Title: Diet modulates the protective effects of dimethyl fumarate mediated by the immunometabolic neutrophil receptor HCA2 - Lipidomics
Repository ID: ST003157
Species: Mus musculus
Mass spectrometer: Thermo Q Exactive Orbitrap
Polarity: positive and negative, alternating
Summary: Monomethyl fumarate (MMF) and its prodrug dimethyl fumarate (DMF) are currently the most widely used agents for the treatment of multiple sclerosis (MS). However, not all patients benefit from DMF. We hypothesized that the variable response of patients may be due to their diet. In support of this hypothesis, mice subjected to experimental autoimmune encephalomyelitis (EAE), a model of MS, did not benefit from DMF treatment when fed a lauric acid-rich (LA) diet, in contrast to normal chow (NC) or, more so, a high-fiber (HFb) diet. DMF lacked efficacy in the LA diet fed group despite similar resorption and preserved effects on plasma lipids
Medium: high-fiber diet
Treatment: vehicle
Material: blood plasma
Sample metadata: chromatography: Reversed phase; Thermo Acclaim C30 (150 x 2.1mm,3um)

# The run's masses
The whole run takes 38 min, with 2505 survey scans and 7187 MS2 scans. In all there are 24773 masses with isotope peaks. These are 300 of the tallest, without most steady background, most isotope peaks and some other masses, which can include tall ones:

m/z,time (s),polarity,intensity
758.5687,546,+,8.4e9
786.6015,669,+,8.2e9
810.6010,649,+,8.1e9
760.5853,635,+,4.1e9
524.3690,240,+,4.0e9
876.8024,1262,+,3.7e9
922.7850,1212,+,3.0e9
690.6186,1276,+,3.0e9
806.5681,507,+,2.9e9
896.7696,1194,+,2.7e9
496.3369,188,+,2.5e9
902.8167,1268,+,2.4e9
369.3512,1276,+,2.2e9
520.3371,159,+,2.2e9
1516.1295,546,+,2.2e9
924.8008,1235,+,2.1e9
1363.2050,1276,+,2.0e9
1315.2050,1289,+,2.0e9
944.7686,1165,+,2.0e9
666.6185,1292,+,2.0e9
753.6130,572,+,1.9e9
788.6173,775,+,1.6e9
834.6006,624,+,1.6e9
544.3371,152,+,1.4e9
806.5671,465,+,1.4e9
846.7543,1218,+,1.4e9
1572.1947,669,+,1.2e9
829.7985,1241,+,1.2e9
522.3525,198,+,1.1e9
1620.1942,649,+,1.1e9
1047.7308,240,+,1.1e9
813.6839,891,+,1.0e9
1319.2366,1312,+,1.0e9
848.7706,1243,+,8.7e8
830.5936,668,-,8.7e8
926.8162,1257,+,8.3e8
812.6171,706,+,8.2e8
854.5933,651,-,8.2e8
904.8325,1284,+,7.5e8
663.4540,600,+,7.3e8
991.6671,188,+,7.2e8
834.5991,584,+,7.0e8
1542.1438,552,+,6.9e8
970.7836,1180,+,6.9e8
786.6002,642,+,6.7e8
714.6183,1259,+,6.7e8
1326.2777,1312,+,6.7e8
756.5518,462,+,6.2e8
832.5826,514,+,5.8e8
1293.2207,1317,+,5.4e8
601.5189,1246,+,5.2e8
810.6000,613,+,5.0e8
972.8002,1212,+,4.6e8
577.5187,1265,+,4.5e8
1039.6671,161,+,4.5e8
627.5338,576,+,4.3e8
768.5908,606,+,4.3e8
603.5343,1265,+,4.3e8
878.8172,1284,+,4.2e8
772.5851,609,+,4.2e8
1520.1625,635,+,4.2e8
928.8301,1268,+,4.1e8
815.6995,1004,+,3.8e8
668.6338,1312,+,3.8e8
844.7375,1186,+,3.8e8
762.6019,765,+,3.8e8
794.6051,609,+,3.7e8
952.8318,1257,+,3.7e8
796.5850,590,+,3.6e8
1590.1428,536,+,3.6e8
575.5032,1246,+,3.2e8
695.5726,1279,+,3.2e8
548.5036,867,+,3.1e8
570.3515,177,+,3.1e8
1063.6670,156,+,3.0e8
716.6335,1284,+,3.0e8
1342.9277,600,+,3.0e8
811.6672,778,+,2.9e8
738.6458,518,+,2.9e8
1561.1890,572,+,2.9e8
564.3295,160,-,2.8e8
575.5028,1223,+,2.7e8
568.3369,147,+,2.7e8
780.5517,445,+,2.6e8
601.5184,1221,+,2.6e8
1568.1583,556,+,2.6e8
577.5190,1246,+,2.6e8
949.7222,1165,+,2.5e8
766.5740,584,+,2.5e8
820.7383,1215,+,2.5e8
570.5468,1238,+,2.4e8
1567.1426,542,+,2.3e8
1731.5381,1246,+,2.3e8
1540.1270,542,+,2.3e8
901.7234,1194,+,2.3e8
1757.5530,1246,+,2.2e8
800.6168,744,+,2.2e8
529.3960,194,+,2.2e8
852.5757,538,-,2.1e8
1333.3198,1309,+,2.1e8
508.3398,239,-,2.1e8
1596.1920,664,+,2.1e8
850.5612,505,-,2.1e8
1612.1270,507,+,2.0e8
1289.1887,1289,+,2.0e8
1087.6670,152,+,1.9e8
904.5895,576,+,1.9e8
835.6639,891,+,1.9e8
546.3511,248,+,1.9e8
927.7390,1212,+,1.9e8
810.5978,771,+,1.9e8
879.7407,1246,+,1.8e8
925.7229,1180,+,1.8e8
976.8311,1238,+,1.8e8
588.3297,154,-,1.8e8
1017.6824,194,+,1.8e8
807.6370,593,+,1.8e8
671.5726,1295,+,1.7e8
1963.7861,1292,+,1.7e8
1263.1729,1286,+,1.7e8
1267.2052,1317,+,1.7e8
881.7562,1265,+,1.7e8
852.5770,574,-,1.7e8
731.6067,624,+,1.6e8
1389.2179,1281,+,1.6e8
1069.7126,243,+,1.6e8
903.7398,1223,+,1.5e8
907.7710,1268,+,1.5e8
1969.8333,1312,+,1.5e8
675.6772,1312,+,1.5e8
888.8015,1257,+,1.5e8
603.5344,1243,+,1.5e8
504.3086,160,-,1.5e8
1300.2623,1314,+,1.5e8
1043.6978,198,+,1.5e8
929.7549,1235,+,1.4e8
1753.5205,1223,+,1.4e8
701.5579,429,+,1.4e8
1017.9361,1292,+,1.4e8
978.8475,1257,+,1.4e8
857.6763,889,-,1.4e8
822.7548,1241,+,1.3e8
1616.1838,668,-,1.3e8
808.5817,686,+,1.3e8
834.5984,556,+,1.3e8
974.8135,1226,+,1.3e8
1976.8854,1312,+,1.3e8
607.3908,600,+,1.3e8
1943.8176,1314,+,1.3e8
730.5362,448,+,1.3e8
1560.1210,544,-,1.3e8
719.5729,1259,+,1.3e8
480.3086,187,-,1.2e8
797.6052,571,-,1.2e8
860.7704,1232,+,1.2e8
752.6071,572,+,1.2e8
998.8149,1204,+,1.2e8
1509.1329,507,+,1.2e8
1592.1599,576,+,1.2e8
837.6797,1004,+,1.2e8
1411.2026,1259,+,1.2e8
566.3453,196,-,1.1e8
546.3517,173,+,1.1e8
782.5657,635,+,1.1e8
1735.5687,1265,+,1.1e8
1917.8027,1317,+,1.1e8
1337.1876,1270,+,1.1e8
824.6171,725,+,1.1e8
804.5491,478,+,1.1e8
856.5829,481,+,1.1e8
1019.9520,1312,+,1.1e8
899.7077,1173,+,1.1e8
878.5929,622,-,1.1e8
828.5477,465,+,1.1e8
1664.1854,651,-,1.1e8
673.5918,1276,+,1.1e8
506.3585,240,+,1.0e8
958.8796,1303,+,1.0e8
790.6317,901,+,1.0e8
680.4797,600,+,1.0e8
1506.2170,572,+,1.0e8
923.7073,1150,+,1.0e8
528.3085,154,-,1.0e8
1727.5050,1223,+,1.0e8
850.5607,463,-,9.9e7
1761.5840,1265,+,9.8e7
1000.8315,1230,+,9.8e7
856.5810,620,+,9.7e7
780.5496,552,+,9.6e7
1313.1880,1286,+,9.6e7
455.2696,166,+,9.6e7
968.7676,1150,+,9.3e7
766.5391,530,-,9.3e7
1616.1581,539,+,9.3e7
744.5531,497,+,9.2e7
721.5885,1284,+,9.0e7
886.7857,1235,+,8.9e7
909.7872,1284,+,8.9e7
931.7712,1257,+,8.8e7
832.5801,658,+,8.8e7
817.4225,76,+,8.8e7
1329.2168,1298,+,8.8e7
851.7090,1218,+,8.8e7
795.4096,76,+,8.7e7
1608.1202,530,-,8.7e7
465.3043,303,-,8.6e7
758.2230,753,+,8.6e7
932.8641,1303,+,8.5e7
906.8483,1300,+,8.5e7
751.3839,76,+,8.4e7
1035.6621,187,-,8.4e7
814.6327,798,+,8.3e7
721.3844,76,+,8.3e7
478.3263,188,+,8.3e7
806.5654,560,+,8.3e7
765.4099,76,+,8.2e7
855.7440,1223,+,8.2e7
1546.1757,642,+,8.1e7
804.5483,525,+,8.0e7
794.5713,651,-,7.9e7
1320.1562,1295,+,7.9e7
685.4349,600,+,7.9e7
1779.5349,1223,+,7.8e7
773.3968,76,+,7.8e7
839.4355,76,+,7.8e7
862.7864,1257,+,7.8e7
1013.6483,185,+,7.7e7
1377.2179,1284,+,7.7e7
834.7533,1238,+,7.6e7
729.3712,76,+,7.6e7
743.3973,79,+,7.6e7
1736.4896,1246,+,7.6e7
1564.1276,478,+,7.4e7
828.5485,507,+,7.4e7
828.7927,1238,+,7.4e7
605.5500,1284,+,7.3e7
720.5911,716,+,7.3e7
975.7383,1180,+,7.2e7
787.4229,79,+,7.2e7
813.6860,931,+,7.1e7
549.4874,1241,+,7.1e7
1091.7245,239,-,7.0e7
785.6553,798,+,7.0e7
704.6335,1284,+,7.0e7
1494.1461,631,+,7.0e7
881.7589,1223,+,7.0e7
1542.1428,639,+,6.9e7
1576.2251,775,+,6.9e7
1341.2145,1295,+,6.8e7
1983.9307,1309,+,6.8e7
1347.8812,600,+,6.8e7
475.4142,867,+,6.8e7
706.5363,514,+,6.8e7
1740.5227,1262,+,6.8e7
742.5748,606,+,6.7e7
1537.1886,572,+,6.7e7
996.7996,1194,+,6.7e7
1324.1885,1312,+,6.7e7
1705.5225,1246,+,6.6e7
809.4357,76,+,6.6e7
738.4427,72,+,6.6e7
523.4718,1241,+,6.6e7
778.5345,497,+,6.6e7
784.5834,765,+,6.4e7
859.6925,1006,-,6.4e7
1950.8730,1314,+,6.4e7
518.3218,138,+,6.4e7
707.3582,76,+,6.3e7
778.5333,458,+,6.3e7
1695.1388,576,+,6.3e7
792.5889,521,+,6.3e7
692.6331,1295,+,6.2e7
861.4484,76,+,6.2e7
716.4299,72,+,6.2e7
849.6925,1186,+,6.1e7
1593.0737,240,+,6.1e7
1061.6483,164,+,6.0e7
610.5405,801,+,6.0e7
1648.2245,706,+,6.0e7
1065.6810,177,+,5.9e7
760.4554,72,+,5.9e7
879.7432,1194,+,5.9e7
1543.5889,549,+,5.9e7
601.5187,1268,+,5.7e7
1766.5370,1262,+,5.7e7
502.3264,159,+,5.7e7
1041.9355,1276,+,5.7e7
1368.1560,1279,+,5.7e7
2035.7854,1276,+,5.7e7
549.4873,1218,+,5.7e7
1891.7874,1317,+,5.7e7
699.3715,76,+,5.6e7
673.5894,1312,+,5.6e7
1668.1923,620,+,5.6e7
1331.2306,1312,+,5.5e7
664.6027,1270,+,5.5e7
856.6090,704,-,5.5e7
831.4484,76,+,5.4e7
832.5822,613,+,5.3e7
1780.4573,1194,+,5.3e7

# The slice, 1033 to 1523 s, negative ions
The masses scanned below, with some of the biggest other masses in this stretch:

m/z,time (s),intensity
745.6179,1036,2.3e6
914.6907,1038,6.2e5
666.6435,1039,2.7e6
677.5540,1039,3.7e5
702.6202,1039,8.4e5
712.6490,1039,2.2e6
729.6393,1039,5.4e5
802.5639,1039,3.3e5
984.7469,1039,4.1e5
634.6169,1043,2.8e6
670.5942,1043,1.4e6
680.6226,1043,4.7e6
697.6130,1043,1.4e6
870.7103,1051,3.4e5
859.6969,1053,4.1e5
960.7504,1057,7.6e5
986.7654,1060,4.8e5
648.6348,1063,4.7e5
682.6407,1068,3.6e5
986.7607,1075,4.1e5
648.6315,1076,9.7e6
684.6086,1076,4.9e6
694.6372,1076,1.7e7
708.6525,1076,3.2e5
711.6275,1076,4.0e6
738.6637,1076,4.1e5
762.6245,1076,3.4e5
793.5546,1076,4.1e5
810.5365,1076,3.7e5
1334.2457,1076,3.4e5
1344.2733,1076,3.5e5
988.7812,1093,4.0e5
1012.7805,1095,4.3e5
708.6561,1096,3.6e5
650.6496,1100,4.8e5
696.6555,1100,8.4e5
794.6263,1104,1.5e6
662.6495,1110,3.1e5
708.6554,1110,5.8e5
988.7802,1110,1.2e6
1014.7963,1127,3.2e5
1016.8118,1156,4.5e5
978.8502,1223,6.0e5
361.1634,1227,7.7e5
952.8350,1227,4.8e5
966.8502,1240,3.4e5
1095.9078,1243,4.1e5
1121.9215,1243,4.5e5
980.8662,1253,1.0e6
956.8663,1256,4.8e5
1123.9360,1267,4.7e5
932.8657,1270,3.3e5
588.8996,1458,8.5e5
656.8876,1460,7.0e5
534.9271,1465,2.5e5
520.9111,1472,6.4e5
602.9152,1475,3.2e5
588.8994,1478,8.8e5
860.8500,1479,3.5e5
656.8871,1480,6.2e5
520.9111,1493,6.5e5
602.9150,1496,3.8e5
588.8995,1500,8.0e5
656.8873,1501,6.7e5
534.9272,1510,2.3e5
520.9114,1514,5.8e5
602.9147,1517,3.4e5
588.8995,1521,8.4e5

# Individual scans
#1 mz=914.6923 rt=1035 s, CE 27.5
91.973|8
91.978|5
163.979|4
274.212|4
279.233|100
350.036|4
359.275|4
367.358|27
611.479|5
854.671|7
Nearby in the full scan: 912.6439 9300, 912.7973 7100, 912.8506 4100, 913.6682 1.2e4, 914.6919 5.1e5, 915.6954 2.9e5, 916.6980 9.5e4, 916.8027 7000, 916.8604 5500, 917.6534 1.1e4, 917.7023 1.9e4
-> Assigned product ions: 367.358 C24H47O2-, 279.233 C18H31O2-. C51H97NO10P-; most likely C50H96NO8P as [M+HCOO]-. No structure assigned. Likely class: Glycerophospholipids.

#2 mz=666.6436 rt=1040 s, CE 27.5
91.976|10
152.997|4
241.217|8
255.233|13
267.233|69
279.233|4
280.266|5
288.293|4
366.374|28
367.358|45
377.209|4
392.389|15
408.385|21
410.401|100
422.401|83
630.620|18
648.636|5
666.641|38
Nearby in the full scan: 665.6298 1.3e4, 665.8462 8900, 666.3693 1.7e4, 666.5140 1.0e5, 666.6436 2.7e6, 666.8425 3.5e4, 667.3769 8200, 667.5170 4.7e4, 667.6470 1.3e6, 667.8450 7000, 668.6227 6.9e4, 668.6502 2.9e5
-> Fragments: 422.401 C27H52NO2-, 410.401 C26H52NO2-, 408.385 C26H50NO2-, 367.358 C24H47O2-, 366.374 C24H48NO-, 267.233 C17H31O2-. Ion formula C42H84NO4-; adduct and structure open. Likely class: Sphingolipids.

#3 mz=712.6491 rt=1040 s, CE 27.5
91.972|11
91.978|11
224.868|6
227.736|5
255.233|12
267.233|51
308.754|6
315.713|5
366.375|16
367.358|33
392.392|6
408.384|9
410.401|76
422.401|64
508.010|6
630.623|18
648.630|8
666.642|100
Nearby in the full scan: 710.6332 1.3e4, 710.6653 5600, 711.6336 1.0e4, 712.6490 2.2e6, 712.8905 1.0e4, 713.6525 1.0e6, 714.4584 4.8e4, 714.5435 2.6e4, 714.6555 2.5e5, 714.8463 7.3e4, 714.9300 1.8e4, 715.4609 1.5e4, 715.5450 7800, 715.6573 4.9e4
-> Elutes with scan 2, and the two masses fit one molecule, C42H85NO4, as [M-H]- there and [M+HCOO]- here. So this ion is probably C43H86NO6-.

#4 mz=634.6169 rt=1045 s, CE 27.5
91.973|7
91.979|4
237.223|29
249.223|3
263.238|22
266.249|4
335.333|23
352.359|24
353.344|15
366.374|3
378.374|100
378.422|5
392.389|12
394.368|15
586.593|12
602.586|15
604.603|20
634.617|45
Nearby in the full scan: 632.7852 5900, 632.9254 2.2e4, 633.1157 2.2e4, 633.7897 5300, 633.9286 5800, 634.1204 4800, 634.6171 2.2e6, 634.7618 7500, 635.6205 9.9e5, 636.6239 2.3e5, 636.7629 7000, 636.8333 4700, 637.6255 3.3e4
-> Peaks explained: 378.374 C25H48NO-, 352.359 C23H46NO-, 237.223 C16H29O-. C41H80NO3-; most likely C41H81NO3 as [M-H]-. No structure assigned.

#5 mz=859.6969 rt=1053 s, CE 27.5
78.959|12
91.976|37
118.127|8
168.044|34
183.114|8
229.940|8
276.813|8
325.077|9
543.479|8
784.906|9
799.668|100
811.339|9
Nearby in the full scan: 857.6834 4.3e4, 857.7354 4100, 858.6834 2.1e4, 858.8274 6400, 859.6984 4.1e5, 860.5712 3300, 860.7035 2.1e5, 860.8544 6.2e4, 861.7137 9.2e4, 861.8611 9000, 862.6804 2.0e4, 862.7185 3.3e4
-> Fragment formulas: 799.668 C46H92N2O6P-, 168.044 C4H11NO4P-. Ion formula C48H96N2O8P-; adduct and structure open.

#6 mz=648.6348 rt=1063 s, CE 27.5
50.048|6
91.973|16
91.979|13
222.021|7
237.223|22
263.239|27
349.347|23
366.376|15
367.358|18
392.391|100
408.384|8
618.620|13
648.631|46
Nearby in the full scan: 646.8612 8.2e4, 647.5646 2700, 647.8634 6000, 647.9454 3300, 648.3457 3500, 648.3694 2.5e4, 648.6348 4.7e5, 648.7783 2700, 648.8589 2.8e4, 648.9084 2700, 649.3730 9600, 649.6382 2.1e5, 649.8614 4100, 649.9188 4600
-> Peaks explained: 392.391 C26H50NO-, 367.358 C24H47O2-, 366.376 C24H48NO-, 349.347 C24H45O-, 263.239 C18H31O-, 237.223 C16H29O-. Tentative: Cer 42:1;O2 (C42H83NO3, [M-H]-). Sum composition; the individual chains are not resolved.

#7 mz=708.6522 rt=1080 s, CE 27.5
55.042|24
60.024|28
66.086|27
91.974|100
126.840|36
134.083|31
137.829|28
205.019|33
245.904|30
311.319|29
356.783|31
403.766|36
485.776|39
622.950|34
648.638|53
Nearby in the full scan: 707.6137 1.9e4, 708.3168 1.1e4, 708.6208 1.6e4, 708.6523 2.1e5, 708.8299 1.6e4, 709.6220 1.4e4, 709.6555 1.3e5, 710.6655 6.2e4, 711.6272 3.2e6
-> Best ion formula, uncertain: C44H86NO5-. Some main peaks are unassigned, so the spectrum may be mixed.

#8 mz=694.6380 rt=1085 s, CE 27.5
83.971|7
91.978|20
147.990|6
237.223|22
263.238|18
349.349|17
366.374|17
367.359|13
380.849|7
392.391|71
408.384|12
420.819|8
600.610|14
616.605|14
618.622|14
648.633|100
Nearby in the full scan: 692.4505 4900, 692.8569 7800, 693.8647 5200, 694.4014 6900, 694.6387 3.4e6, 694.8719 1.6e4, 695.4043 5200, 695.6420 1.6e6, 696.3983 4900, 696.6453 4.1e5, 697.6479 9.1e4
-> Comes out with scan 7, and the two masses fit one molecule, C42H83NO3, as [M+CH3COO]- there and [M+HCOO]- here. So this ion is probably C43H84NO5-.

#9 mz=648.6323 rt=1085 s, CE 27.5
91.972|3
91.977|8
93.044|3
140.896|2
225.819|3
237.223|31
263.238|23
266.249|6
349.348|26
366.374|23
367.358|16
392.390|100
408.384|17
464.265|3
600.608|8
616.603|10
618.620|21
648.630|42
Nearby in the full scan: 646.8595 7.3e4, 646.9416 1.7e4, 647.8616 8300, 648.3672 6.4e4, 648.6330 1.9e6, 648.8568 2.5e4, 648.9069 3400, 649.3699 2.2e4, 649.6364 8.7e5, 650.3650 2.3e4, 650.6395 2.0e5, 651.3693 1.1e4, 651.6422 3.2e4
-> Elutes with scan 7, and together they fit one molecule, C42H83NO3, as [M+CH3COO]- there and [M-H]- here. Fragment formulas: 392.390 C26H50NO-, 237.223 C16H29O-. [M-H]- of C42H83NO3. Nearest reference: Cer 42:1;O2; the fit is partial.

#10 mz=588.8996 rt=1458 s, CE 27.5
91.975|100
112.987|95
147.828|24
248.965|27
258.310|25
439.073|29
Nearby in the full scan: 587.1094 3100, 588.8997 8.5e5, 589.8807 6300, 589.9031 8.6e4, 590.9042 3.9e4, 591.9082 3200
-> Likely inorganic or metal-containing ion. This scan alone may not settle the call.

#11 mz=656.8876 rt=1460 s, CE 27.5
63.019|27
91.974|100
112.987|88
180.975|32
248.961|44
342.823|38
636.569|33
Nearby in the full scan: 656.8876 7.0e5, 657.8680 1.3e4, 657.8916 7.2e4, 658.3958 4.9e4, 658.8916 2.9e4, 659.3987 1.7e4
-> Likely inorganic or metal-containing ion.

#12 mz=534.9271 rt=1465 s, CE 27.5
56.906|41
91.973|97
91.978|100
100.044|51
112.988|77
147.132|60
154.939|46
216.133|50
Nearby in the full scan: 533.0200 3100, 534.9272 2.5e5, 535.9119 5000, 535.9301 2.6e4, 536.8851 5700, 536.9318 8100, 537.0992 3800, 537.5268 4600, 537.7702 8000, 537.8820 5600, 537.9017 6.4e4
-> Likely inorganic or metal-containing ion.

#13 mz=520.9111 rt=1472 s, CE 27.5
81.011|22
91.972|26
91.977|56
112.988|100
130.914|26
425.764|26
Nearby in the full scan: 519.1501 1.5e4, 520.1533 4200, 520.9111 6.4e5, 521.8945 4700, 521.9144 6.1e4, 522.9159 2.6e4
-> Likely inorganic or metal-containing ion. This scan alone may not settle the call.

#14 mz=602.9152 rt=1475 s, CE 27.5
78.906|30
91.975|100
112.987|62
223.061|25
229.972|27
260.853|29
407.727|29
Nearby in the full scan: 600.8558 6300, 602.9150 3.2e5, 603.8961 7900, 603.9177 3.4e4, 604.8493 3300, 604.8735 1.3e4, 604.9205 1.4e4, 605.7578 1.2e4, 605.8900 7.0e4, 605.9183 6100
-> Likely inorganic or metal-containing ion.

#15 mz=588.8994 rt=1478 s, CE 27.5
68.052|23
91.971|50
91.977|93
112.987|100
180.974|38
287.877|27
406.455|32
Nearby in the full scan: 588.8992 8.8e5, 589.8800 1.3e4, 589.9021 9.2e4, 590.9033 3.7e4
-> Likely inorganic or metal-containing ion.

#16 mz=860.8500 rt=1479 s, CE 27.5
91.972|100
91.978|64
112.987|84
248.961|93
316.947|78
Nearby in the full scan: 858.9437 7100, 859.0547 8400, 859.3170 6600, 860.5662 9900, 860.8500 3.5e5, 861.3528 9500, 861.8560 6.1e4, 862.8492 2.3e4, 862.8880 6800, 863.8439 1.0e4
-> Probably not a sample metabolite as such: salt cluster ion, C13H13O26Na12-.

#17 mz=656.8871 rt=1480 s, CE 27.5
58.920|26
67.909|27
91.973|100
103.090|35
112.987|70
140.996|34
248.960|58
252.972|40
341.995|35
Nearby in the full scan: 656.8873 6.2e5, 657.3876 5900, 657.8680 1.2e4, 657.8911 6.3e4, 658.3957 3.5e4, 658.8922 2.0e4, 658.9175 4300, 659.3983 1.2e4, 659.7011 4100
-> Likely inorganic or metal-containing ion. This scan alone may not settle the call.

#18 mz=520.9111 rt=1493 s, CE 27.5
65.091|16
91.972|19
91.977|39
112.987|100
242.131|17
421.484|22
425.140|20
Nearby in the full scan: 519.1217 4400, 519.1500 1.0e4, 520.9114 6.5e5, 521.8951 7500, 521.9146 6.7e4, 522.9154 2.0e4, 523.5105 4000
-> Likely inorganic or metal-containing ion. This scan alone may not settle the call.

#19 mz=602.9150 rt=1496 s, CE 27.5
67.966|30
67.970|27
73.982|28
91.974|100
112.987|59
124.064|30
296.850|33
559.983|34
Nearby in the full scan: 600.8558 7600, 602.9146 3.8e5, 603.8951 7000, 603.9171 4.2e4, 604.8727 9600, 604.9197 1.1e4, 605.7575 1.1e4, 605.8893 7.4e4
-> Likely inorganic or metal-containing ion.

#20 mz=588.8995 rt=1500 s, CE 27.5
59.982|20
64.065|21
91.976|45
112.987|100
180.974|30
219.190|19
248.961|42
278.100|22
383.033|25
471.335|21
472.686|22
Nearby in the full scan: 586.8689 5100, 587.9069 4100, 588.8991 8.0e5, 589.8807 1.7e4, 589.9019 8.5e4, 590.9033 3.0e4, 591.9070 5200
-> Likely inorganic or metal-containing ion.

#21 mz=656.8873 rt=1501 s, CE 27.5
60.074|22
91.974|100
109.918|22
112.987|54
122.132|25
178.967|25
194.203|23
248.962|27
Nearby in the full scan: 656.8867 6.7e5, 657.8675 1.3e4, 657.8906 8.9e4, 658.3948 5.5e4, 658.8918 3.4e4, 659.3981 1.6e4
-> Likely inorganic or metal-containing ion. This scan alone may not settle the call.

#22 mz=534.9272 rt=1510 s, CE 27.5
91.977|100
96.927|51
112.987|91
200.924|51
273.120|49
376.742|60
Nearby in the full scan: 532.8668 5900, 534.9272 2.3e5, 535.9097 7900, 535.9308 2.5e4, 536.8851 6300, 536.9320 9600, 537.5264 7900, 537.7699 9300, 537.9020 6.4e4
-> Likely inorganic or metal-containing ion.

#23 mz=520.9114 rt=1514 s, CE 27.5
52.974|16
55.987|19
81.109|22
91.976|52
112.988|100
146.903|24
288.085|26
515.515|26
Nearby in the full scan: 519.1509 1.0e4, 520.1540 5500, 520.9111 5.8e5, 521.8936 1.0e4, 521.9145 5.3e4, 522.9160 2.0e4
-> Likely inorganic or metal-containing ion.

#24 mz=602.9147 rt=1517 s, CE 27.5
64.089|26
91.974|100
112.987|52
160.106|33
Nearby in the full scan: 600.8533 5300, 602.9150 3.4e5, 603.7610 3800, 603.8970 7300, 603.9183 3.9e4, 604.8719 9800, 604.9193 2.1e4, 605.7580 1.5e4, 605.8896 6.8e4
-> Likely inorganic or metal-containing ion.

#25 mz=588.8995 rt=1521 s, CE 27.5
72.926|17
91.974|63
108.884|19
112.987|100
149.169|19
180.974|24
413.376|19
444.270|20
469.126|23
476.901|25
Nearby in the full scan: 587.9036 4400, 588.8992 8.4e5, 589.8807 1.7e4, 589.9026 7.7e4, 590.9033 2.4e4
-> Likely inorganic or metal-containing ion.

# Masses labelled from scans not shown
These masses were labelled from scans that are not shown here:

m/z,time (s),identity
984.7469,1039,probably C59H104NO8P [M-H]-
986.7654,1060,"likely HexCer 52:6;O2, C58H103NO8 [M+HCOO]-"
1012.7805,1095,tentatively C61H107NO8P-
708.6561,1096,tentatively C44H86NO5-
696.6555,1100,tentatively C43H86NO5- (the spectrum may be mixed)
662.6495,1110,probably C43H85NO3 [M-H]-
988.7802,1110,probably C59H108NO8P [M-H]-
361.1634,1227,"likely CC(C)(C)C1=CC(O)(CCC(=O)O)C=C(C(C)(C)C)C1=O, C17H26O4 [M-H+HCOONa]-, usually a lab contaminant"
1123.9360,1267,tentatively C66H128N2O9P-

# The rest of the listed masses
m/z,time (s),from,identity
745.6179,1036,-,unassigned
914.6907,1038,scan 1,probably C50H96NO8P [M+HCOO]-
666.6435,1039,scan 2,"C42H84NO4-, which with 712.6490, 702.6202 and 729.6393 fits [M-H]- of C42H85NO4"
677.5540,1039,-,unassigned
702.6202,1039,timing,probably [M+Cl]- of the molecule that gives 666.6435 (C42H85NO4)
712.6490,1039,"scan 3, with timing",probably [M+HCOO]- of the molecule that gives 666.6435 (C42H85NO4)
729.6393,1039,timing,probably [M+NO3]- of the molecule that gives 666.6435 (C42H85NO4)
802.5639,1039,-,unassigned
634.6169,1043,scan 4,probably C41H81NO3 [M-H]-
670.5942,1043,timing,probably [M+Cl]- of the molecule that gives 634.6169 (C41H81NO3)
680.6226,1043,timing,probably [M+HCOO]- of the molecule that gives 634.6169 (C41H81NO3)
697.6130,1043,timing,probably [M+NO3]- of the molecule that gives 634.6169 (C41H81NO3)
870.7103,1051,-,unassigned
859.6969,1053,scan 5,C48H96N2O8P-
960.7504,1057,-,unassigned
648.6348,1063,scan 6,"tentatively Cer 42:1;O2 or an isomer, C42H83NO3 [M-H]-"
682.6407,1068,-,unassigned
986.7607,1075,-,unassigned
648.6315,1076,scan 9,"tentatively Cer 42:1;O2 or an isomer, C42H83NO3 [M-H]-"
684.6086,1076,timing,probably [M+Cl]- of the molecule that gives 648.6315 (tentatively Cer 42:1;O2 or an isomer)
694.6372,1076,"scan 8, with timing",probably [M+HCOO]- of the molecule that gives 648.6315 (tentatively Cer 42:1;O2 or an isomer)
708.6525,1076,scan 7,tentatively C44H86NO5- (the spectrum may be mixed)
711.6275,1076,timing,probably [M+NO3]- of the molecule that gives 648.6315 (tentatively Cer 42:1;O2 or an isomer)
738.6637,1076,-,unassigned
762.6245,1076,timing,probably [M+CF3COO]- of the molecule that gives 648.6315 (tentatively Cer 42:1;O2 or an isomer)
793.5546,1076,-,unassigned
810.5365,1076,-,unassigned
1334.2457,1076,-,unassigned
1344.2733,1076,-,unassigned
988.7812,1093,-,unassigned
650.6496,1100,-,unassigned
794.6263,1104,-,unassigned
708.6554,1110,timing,probably [M+HCOO]- of the molecule that gives 662.6495 (C43H85NO3)
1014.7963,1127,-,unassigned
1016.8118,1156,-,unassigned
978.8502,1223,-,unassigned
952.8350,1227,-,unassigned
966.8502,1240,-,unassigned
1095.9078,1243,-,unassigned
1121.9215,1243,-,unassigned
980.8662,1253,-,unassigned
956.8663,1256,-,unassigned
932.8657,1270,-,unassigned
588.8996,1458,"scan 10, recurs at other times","probably an inorganic or metal-containing ion (perhaps background, or a peak's tail)"
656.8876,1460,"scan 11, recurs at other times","probably an inorganic or metal-containing ion (perhaps background, or a peak's tail)"
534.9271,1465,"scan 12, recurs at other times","probably an inorganic or metal-containing ion (perhaps background, or a peak's tail)"
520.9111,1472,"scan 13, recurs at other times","probably an inorganic or metal-containing ion (perhaps background, or a peak's tail)"
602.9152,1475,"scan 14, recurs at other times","probably an inorganic or metal-containing ion (perhaps background, or a peak's tail)"
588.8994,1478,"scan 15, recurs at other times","probably an inorganic or metal-containing ion (perhaps background, or a peak's tail)"
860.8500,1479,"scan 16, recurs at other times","probably a salt cluster ion (perhaps background, or a peak's tail)"
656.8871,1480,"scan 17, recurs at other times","probably an inorganic or metal-containing ion (perhaps background, or a peak's tail)"
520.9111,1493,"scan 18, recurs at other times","probably an inorganic or metal-containing ion (perhaps background, or a peak's tail)"
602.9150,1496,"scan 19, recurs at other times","probably an inorganic or metal-containing ion (perhaps background, or a peak's tail)"
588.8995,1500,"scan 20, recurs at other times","probably an inorganic or metal-containing ion (perhaps background, or a peak's tail)"
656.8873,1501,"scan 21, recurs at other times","probably an inorganic or metal-containing ion (perhaps background, or a peak's tail)"
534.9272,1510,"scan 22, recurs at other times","probably an inorganic or metal-containing ion (perhaps background, or a peak's tail)"
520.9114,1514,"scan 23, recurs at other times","probably an inorganic or metal-containing ion (perhaps background, or a peak's tail)"
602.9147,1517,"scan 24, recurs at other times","probably an inorganic or metal-containing ion (perhaps background, or a peak's tail)"
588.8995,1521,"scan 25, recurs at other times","probably an inorganic or metal-containing ion (perhaps background, or a peak's tail)"

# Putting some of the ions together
- At 1039 s, 4 masses probably come from one molecule, C42H85NO4: 666.6435 [M-H]-, 712.6490 [M+HCOO]-, 702.6202 [M+Cl]- and 729.6393 [M+NO3]-.
- At 1043 s, 4 masses probably come from one molecule, C41H81NO3: 634.6169 [M-H]-, 680.6226 [M+HCOO]-, 670.5942 [M+Cl]- and 697.6130 [M+NO3]-.
- At 1076 s, 5 masses probably come from one molecule, tentatively Cer 42:1;O2 or an isomer (C42H83NO3): 648.6315 [M-H]-, 694.6372 [M+HCOO]-, 684.6086 [M+Cl]-, 711.6275 [M+NO3]- and 762.6245 [M+CF3COO]-.
- At 1110 s, 2 masses probably come from one molecule, C43H85NO3: 662.6495 [M-H]- and 708.6554 [M+HCOO]-.